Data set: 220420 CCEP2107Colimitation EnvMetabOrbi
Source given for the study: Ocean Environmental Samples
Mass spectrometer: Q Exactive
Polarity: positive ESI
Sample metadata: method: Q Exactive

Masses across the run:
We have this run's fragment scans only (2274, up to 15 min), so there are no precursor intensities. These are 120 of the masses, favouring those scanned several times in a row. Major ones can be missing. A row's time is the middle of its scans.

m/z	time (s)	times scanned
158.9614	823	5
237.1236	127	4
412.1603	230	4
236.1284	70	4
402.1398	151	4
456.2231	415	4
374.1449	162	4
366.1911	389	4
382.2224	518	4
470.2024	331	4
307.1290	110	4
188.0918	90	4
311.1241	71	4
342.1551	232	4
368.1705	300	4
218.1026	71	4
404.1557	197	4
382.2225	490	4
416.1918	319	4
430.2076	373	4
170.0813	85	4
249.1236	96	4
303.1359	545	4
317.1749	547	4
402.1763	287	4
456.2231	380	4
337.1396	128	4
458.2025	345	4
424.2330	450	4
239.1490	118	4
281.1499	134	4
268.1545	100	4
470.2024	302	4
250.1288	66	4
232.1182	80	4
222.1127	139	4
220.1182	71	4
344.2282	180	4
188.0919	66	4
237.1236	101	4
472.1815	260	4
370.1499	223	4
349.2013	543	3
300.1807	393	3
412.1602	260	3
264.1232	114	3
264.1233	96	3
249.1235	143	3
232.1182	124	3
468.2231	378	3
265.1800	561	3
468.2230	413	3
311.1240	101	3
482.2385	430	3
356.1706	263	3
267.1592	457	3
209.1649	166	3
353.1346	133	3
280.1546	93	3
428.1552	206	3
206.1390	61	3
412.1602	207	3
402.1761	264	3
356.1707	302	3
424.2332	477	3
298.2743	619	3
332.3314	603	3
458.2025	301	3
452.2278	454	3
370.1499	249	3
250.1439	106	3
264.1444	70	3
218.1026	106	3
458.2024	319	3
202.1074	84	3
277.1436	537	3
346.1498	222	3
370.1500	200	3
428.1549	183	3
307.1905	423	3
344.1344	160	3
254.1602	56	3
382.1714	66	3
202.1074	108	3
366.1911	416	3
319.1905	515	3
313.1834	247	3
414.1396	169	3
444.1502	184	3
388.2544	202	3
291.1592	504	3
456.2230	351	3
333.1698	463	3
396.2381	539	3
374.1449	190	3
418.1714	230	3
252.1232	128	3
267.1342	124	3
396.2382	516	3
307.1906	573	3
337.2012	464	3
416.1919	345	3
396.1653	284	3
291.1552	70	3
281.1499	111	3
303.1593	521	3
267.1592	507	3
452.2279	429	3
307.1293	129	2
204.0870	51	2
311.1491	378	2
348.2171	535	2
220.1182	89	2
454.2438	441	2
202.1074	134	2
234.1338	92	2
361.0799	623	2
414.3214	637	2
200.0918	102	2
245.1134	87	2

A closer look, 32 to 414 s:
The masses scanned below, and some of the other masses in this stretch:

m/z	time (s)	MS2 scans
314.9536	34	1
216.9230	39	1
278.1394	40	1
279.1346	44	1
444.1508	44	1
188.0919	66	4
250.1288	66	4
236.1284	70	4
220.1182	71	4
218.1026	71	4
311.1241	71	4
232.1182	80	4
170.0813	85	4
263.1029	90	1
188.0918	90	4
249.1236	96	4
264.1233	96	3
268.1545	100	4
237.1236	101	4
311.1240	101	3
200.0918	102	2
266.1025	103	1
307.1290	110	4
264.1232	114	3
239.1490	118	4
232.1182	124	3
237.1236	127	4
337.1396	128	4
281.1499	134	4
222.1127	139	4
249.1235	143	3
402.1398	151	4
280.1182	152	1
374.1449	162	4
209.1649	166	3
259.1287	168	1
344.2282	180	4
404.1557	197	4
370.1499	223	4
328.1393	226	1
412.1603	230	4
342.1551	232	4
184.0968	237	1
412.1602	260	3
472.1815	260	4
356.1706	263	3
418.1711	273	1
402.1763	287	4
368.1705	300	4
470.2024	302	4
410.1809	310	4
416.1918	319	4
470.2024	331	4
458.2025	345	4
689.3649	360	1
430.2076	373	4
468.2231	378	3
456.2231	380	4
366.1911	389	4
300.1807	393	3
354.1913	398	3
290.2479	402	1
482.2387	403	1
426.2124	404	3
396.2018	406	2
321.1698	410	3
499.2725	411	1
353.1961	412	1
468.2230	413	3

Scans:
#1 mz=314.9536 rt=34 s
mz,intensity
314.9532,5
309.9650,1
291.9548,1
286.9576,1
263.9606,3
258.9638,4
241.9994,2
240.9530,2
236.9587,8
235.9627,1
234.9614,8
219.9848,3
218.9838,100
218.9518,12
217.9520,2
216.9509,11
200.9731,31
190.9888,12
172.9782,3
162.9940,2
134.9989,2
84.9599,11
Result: Reads as inorganic or metal-containing ion.

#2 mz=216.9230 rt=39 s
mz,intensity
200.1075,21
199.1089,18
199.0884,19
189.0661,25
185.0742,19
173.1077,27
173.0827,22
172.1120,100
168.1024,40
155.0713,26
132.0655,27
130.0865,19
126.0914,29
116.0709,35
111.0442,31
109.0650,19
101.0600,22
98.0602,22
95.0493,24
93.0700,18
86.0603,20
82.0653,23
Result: Reads as inorganic or metal-containing ion. This scan alone may not settle the call.

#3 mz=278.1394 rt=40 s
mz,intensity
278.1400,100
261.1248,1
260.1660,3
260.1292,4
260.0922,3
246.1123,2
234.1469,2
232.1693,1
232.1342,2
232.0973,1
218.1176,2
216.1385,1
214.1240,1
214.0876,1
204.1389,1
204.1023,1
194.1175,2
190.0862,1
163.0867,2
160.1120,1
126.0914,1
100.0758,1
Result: Likely formula C15H19NO4 ([M+H]+, ion C15H20NO4+).
Peak assignments:
278.1400 C15H20NO4+ precursor
260.1292 C15H18NO3+ loss of H2O
246.1123 C14H16NO3+ loss of CH4O
232.1342 C14H18NO2+ loss of CH2O2
232.0973 C13H14NO3+ loss of C2H6O
218.1176 C13H16NO2+ loss of C2H4O2
216.1385 C14H18NO+ loss of CH2O3
204.1389 C13H18NO+ loss of C2H2O3
204.1023 C12H14NO2+ loss of C3H6O2
194.1175 C11H16NO2+ loss of C4H4O2
190.0862 C11H12NO2+ loss of C4H8O2
160.1120 C11H14N+ loss of C4H6O4
126.0914 C7H12NO+ loss of C8H8O3
100.0758 C5H10NO+ loss of C10H10O3

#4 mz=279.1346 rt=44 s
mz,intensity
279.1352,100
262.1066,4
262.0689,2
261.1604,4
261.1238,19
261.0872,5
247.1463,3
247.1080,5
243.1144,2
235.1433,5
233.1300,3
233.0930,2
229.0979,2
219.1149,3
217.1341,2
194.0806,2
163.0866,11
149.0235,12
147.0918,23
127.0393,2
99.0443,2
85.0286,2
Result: Likely formula C14H18N2O4 ([M+H]+, ion C14H19N2O4+).
Peak assignments:
279.1352 C14H19N2O4+ precursor
261.1238 C14H17N2O3+ loss of H2O
247.1080 C13H15N2O3+ loss of CH4O
233.0930 C12H13N2O3+ loss of C2H6O
229.0979 C13H13N2O2+
217.1341 C13H17N2O+ loss of CH2O3
194.0806 C10H12NO3+ loss of C4H7NO
163.0866 C9H11N2O+ loss of C5H8O3
149.0235 C8H5O3+ loss of C6H14N2O
147.0918 C9H11N2+ loss of C5H8O4
127.0393 C6H7O3+ loss of C8H12N2O
99.0443 C5H7O2+ loss of C9H12N2O2
85.0286 C4H5O2+ loss of C10H14N2O2

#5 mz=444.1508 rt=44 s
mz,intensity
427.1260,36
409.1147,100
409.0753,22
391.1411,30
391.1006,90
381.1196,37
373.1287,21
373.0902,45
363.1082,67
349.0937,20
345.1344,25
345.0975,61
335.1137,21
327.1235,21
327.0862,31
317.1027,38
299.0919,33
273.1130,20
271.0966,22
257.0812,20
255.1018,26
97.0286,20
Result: Likely formula C19H22O11 ([M+NH4]+, ion C19H26NO11+).
Peak assignments:
363.1082 C18H19O8+
345.0975 C18H17O7+
335.1137 C17H19O7+ loss of C2H7NO4
327.0862 C18H15O6+
317.1027 C17H17O6+
299.0919 C17H15O5+
273.1130 C16H17O4+ loss of C3H9NO7
271.0966 C16H15O4+
255.1018 C16H15O3+
97.0286 C5H5O2+

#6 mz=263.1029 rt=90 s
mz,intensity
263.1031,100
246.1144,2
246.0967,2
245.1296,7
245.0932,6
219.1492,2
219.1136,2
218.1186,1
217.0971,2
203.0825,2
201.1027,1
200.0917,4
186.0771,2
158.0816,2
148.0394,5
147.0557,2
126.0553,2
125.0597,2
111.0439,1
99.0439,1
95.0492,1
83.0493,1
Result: Best ion formula, uncertain: C13H15N2O4+.
Peak assignments:
263.1031 C13H15N2O4+ precursor
245.0932 C13H13N2O3+ loss of H2O
219.1136 C12H15N2O2+ loss of CO2
217.0971 C12H13N2O2+ loss of CH2O2
203.0825 C11H11N2O2+ loss of C2H4O2
201.1027 C12H13N2O+ loss of CH2O3
186.0771 C8H12NO4+ loss of C5H3N
158.0816 C7H12NO3+ loss of C6H3NO
148.0394 C8H6NO2+ loss of C5H9NO2
147.0557 C8H7N2O+ loss of C5H8O3
126.0553 C6H8NO2+ loss of C7H7NO2
125.0597 C7H9O2+ loss of C6H6N2O2
111.0439 C6H7O2+ loss of C7H8N2O2
99.0439 C5H7O2+ loss of C8H8N2O2
95.0492 C6H7O+ loss of C7H8N2O3
83.0493 C5H7O+ loss of C8H8N2O3

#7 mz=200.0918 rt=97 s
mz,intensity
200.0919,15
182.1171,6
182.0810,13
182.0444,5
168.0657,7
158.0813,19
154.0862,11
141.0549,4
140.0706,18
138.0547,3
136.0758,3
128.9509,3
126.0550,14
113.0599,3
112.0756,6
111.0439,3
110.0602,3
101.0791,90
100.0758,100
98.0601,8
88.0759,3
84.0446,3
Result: Likely formula C9H15NO5 ([M+H-H2O]+, ion C9H14NO4+). This scan alone may not settle the call.
Possible structures for C9H15NO5 [M+H-H2O]+ (probability):
COC1C2COC(O2)C(NC(C)=O)C1O (0.12)
none of these (0.88)
Peak assignments:
200.0919 C9H14NO4+ precursor
182.0810 C9H12NO3+ loss of H2O
168.0657 C8H10NO3+ loss of CH4O
158.0813 C7H12NO3+ loss of C2H2O
154.0862 C8H12NO2+ loss of CH2O2
141.0549 C7H9O3+ loss of C2H5NO
140.0706 C7H10NO2+ loss of C2H4O2
126.0550 C6H8NO2+ loss of C3H6O2
112.0756 C6H10NO+ loss of C3H4O3
100.0758 C5H10NO+ loss of C4H4O3
98.0601 C5H8NO+ loss of C4H6O3

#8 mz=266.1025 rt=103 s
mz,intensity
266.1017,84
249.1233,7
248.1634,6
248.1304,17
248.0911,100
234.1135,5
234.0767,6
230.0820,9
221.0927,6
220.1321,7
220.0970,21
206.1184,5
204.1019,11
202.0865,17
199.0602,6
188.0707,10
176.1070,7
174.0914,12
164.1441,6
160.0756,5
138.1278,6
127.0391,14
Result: Likely formula C13H15NO5 ([M+H]+, ion C13H16NO5+).
Peak assignments:
266.1017 C13H16NO5+ precursor
248.0911 C13H14NO4+ loss of H2O
234.0767 C12H12NO4+ loss of CH4O
230.0820 C13H12NO3+ loss of 2 H2O
220.0970 C12H14NO3+ loss of CH2O2
204.1019 C12H14NO2+ loss of CH2O3
202.0865 C12H12NO2+ loss of CH2O2 + H2O
199.0602 C9H11O5+ loss of C4H5N
188.0707 C11H10NO2+ loss of C2H6O3
176.1070 C11H14NO+ loss of C2H2O4
174.0914 C11H12NO+ loss of C2H4O4
160.0756 C10H10NO+ loss of C3H6O4
127.0391 C6H7O3+ loss of C7H9NO2

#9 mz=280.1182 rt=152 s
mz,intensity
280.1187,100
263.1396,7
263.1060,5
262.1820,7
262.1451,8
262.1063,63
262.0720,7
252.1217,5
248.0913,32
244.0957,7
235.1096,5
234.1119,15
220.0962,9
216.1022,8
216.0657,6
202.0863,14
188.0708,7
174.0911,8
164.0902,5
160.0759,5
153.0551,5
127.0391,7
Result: Composition C14H18NO5+; not identified further.
Peak assignments:
280.1187 C14H18NO5+ precursor
248.0913 C13H14NO4+ loss of CH4O
234.1119 C13H16NO3+ loss of CH2O2
220.0962 C12H14NO3+ loss of C2H4O2
216.1022 C13H14NO2+ loss of CH2O2 + H2O
216.0657 C12H10NO3+
202.0863 C12H12NO2+ loss of C2H6O3
188.0708 C11H10NO2+ loss of C3H8O3
174.0911 C11H12NO+ loss of C3H6O4
160.0759 C10H10NO+ loss of C4H8O4
153.0551 C8H9O3+ loss of C6H9NO2
127.0391 C6H7O3+ loss of C8H11NO2

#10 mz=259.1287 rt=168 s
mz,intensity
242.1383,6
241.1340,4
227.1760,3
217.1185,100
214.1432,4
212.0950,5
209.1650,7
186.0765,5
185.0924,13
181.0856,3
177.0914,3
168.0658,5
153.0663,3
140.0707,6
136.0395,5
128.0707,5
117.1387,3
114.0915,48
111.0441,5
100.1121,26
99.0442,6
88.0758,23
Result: Likely formula C11H18N2O5 ([M+H]+, ion C11H19N2O5+).
Peak assignments:
217.1185 C9H17N2O4+ loss of C2H2O
186.0765 C8H12NO4+ loss of C3H7NO
185.0924 C8H13N2O3+ loss of C3H6O2
168.0658 C8H10NO3+ loss of C3H9NO2
140.0707 C7H10NO2+ loss of C4H9NO3
136.0395 C7H6NO2+
128.0707 C6H10NO2+ loss of C5H9NO3
114.0915 C6H12NO+ loss of C5H7NO4
111.0441 C6H7O2+ loss of C5H12N2O3
100.1121 C6H14N+ loss of C5H5NO5
99.0442 C5H7O2+ loss of C6H12N2O3
88.0758 C4H10NO+ loss of C7H9NO4

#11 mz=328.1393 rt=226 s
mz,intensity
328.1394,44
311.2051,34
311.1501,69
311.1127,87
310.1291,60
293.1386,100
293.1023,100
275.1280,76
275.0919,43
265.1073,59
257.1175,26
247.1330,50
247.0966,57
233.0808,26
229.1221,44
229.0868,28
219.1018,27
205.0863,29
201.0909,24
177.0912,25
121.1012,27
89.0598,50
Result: Composition C15H22NO7+; not identified further.
Peak assignments:
328.1394 C15H22NO7+ precursor
311.1127 C15H19O7+ loss of NH3
310.1291 C15H20NO6+ loss of H2O
293.1023 C15H17O6+ loss of H2O + NH3
275.0919 C15H15O5+ loss of 2 H2O + NH3
265.1073 C14H17O5+ loss of CH5NO2
247.0966 C14H15O4+
233.0808 C13H13O4+
229.0868 C14H13O3+
219.1018 C13H15O3+ loss of C2H7NO4
205.0863 C12H13O3+ loss of C3H9NO4
201.0909 C13H13O2+
177.0912 C11H13O2+ loss of C4H9NO5
121.1012 C9H13+
89.0598 C4H9O2+

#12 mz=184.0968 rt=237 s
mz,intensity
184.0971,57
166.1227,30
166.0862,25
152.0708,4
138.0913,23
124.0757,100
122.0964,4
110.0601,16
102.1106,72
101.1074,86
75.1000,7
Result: Composition C9H14NO3+; not identified further.

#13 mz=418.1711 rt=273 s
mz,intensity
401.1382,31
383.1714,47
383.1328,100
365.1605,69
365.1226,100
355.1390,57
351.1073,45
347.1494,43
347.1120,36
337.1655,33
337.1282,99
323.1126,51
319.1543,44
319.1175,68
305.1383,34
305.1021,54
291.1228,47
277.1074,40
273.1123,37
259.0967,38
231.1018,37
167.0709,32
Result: Likely formula C18H24O10 ([M+NH4]+, ion C18H28NO10+).
Peak assignments:
365.1226 C18H21O8+ loss of 2 H2O + NH3
355.1390 C17H23O8+ loss of CH5NO2
351.1073 C17H19O8+
347.1120 C18H19O7+
337.1282 C17H21O7+
323.1126 C16H19O7+
319.1175 C17H19O6+
305.1383 C17H21O5+
305.1021 C16H17O6+
291.1228 C16H19O5+
277.1074 C15H17O5+
273.1123 C16H17O4+
259.0967 C15H15O4+
167.0709 C9H11O3+

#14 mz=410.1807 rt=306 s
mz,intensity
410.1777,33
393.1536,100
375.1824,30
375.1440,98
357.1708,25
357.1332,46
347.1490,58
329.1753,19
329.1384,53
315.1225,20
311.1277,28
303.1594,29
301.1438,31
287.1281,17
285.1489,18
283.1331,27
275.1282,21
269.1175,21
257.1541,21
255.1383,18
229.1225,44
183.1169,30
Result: Likely formula C20H24O8 ([M+NH4]+, ion C20H28NO8+).
Peak assignments:
410.1777 C20H28NO8+ precursor
375.1440 C20H23O7+ loss of H2O + NH3
357.1332 C20H21O6+ loss of 2 H2O + NH3
347.1490 C19H23O6+ loss of CH5NO2
329.1384 C19H21O5+
315.1225 C18H19O5+
311.1277 C19H19O4+
303.1594 C18H23O4+ loss of C2H5NO4
301.1438 C18H21O4+ loss of C2H7NO4
287.1281 C17H19O4+ loss of C3H9NO4
285.1489 C18H21O3+ loss of C2H7NO5
283.1331 C18H19O3+
275.1282 C16H19O4+ loss of C4H9NO4
269.1175 C17H17O3+
257.1541 C17H21O2+ loss of C3H7NO6
255.1383 C17H19O2+ loss of C3H9NO6
229.1225 C15H17O2+ loss of C5H11NO6
183.1169 C14H15+

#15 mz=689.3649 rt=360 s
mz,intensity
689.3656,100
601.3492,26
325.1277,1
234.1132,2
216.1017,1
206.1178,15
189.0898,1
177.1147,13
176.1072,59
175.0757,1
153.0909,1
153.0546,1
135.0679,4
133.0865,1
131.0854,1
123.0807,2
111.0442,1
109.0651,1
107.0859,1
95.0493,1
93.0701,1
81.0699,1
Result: Tentative formulas, best first: C36H53N2O11+ 0.28.

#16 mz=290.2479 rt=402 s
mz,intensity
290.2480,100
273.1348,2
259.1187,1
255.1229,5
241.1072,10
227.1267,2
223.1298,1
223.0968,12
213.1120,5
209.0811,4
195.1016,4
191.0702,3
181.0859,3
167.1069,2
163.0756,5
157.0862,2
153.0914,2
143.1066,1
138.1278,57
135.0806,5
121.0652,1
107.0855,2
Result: Best ion formula, uncertain: C19H32NO+. Another ion of the same compound would help confirm this.
Peak assignments:
290.2480 C19H32NO+ precursor
138.1278 C9H16N+ loss of C10H16O
135.0806 C9H11O+ loss of C10H21N
107.0855 C8H11+ loss of C11H21NO

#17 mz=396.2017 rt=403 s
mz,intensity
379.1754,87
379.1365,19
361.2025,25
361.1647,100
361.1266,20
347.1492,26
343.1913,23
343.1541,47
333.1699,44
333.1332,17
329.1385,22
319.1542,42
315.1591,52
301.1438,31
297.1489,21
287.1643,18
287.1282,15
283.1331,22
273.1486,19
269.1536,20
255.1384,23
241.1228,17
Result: Likely formula C20H26O7 ([M+NH4]+, ion C20H30NO7+).
Peak assignments:
379.1754 C20H27O7+ loss of NH3
361.1647 C20H25O6+ loss of H2O + NH3
347.1492 C19H23O6+
343.1541 C20H23O5+ loss of 2 H2O + NH3
333.1699 C19H25O5+ loss of CH5NO2
333.1332 C18H21O6+
329.1385 C19H21O5+
319.1542 C18H23O5+ loss of C2H7NO2
315.1591 C19H23O4+
301.1438 C18H21O4+
297.1489 C19H21O3+
287.1643 C18H23O3+ loss of C2H7NO4
287.1282 C17H19O4+
283.1331 C18H19O3+
273.1486 C17H21O3+ loss of C3H9NO4
269.1536 C18H21O2+
255.1384 C17H19O2+

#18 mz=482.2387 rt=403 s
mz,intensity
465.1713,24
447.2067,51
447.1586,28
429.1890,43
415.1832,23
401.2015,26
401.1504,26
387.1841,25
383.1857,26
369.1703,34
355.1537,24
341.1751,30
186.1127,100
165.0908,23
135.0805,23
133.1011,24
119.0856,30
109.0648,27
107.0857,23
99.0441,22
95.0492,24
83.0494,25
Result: Composition C24H36NO9+; not identified further.
Peak assignments:
415.1832 C19H29NO9+•
383.1857 C23H27O5+
369.1703 C22H25O5+
355.1537 C21H23O5+
341.1751 C21H25O4+
186.1127 C9H16NO3+
165.0908 C10H13O2+
135.0805 C9H11O+
119.0856 C9H11+
109.0648 C7H9O+
107.0857 C8H11+
99.0441 C5H7O2+
95.0492 C6H7O+
83.0494 C5H7O+

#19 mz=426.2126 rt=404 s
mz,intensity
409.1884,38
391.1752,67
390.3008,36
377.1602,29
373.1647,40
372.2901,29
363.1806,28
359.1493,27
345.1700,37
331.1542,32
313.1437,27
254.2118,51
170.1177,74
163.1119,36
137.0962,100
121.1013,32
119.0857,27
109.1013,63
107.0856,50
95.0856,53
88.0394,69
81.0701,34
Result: Composition C21H32NO8+; not identified further.
Peak assignments:
391.1752 C21H27O7+ loss of H2O + NH3
377.1602 C20H25O7+
373.1647 C21H25O6+ loss of 2 H2O + NH3
363.1806 C20H27O6+ loss of CH5NO2
359.1493 C20H23O6+
345.1700 C20H25O5+
331.1542 C19H23O5+
313.1437 C19H21O4+
254.2118 C15H28NO2+ loss of C6H4O6
170.1177 C9H16NO2+
163.1119 C11H15O+
137.0962 C9H13O+
121.1013 C9H13+
119.0857 C9H11+
109.1013 C8H13+
107.0856 C8H11+
95.0856 C7H11+
81.0701 C6H9+

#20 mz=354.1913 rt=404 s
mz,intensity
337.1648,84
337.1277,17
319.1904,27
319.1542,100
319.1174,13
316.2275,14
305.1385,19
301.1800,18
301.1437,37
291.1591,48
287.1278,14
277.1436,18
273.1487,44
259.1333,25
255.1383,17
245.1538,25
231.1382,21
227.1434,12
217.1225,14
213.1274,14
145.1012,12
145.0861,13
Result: Likely formula C18H24O6 ([M+NH4]+, ion C18H28NO6+).
Peak assignments:
337.1648 C18H25O6+ loss of NH3
319.1542 C18H23O5+ loss of H2O + NH3
305.1385 C17H21O5+
301.1437 C18H21O4+ loss of 2 H2O + NH3
291.1591 C17H23O4+ loss of CH5NO2
287.1278 C17H19O4+
277.1436 C16H21O4+ loss of C2H7NO2
273.1487 C17H21O3+
259.1333 C16H19O3+
255.1383 C17H19O2+
245.1538 C16H21O2+ loss of C2H7NO4
231.1382 C15H19O2+ loss of C3H9NO4
227.1434 C16H19O+
217.1225 C14H17O2+ loss of C4H11NO4
213.1274 C15H17O+

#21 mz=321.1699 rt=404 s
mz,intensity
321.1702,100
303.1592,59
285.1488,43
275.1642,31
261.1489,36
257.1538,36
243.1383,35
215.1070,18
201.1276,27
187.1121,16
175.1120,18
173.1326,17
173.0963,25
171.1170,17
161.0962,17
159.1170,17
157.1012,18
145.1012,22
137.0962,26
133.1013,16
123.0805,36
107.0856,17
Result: Composition C18H25O5+; not identified further.
Peak assignments:
321.1702 C18H25O5+ precursor
303.1592 C18H23O4+ loss of H2O
285.1488 C18H21O3+ loss of 2 H2O
275.1642 C17H23O3+ loss of CH2O2
261.1489 C16H21O3+ loss of C2H4O2
257.1538 C17H21O2+ loss of CH2O2 + H2O
243.1383 C16H19O2+ loss of C2H6O3
215.1070 C14H15O2+ loss of C4H10O3
201.1276 C14H17O+ loss of C4H8O4
187.1121 C13H15O+ loss of C5H10O4
175.1120 C12H15O+ loss of C6H10O4
173.1326 C13H17+ loss of C5H8O5
173.0963 C12H13O+ loss of C6H12O4
171.1170 C13H15+ loss of C5H10O5
161.0962 C11H13O+ loss of C7H12O4
159.1170 C12H15+ loss of C6H10O5
157.1012 C12H13+ loss of C6H12O5
137.0962 C9H13O+ loss of C9H12O4
123.0805 C8H11O+ loss of C10H14O4
107.0856 C8H11+

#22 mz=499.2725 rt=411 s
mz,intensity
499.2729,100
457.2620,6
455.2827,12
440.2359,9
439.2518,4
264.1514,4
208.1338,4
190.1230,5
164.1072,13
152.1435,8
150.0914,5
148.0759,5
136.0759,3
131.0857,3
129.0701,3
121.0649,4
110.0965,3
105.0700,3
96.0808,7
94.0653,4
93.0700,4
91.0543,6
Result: Neutral losses: C2H2O to 457.2620, CO2 to 455.2827, C2H4O2 to 439.2518. By mass alone: 164.1072 C10H14NO+, 152.1435 C10H18N+, 150.0914 C9H12NO+, 136.0759 C8H10NO+, 131.0857 C10H11+, 129.0701 C10H9+, 121.0649 C8H9O+, 110.0965 C7H12N+, 105.0700 C8H9+, 96.0808 C6H10N+, 94.0653 C6H8N+, 93.0700 C7H9+, 91.0543 C7H7+. Often a marker: 136.0759 (tyrosine immonium), 91.0543 (benzyl or tropylium); isomers are possible. Tentative formulas, best first: C29H40ClN2O3+ 0.09.

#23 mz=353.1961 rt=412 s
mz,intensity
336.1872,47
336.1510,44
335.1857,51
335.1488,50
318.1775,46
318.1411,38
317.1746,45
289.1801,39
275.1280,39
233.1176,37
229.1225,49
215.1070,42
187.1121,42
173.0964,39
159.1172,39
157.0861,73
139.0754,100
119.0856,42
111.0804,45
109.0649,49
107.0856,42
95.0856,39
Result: Likely formula C19H28O6 ([M+H]+, ion C19H29O6+).
Peak assignments:
335.1857 C19H27O5+ loss of H2O
317.1746 C19H25O4+ loss of 2 H2O
289.1801 C18H25O3+ loss of CH2O2 + H2O
275.1280 C16H19O4+
233.1176 C14H17O3+ loss of C5H12O3
187.1121 C13H15O+ loss of C6H14O5
173.0964 C12H13O+ loss of C7H16O5
159.1172 C12H15+ loss of C7H14O6
157.0861 C8H13O3+ loss of C11H16O3
139.0754 C8H11O2+
119.0856 C9H11+
111.0804 C7H11O+
109.0649 C7H9O+
107.0856 C8H11+
95.0856 C7H11+

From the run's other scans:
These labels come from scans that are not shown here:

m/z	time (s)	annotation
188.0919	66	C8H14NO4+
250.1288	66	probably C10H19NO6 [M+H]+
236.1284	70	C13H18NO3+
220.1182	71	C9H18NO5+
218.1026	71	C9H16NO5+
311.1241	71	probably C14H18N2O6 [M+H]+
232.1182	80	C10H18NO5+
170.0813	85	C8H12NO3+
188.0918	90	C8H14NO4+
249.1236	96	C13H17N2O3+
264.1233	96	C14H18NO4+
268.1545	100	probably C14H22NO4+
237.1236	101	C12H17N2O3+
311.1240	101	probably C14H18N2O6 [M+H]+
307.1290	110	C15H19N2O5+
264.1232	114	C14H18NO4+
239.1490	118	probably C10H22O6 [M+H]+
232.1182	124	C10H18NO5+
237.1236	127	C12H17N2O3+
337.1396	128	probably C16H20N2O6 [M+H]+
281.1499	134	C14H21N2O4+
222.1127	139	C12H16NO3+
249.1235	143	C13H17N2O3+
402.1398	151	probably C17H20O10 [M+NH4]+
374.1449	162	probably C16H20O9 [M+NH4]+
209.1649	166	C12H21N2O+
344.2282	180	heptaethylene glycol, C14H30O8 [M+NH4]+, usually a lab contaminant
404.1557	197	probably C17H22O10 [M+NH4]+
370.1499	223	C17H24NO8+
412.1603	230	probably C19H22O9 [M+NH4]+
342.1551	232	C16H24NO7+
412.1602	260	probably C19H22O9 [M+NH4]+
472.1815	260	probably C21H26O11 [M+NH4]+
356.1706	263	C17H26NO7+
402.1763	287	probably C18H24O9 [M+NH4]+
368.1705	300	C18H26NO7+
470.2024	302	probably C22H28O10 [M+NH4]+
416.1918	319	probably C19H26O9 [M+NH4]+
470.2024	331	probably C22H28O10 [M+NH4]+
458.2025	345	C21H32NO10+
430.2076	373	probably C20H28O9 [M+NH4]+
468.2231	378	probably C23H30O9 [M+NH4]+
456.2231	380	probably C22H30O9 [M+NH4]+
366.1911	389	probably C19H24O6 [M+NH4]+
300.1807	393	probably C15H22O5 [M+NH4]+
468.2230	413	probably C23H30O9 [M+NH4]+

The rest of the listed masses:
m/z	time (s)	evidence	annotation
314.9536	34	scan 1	probably an inorganic or metal-containing ion
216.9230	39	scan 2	probably an inorganic or metal-containing ion
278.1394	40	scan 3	probably C15H19NO4 [M+H]+
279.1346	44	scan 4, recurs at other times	probably C14H18N2O4 [M+H]+ (perhaps background, or a peak's tail)
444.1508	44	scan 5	probably C19H22O11 [M+NH4]+
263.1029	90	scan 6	tentatively C13H15N2O4+
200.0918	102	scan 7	probably C9H15NO5 [M+H-H2O]+
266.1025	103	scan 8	probably C13H15NO5 [M+H]+
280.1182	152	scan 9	C14H18NO5+
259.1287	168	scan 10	probably C11H18N2O5 [M+H]+
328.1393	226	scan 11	C15H22NO7+
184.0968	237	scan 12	probably C9H14NO3+
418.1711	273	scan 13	probably C18H24O10 [M+NH4]+
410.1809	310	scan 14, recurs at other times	probably C20H24O8 [M+NH4]+ (perhaps background, or a peak's tail)
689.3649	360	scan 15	unknown
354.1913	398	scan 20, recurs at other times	probably C18H24O6 [M+NH4]+ (perhaps background, or a peak's tail)
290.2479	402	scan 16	tentatively C19H32NO+
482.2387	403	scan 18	C24H36NO9+
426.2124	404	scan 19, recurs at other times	C21H32NO8+ (perhaps background, or a peak's tail)
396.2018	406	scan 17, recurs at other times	probably C20H26O7 [M+NH4]+ (perhaps background, or a peak's tail)
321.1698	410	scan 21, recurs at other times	C18H25O5+ (perhaps background, or a peak's tail)
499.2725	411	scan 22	unknown
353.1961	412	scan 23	probably C19H28O6 [M+H]+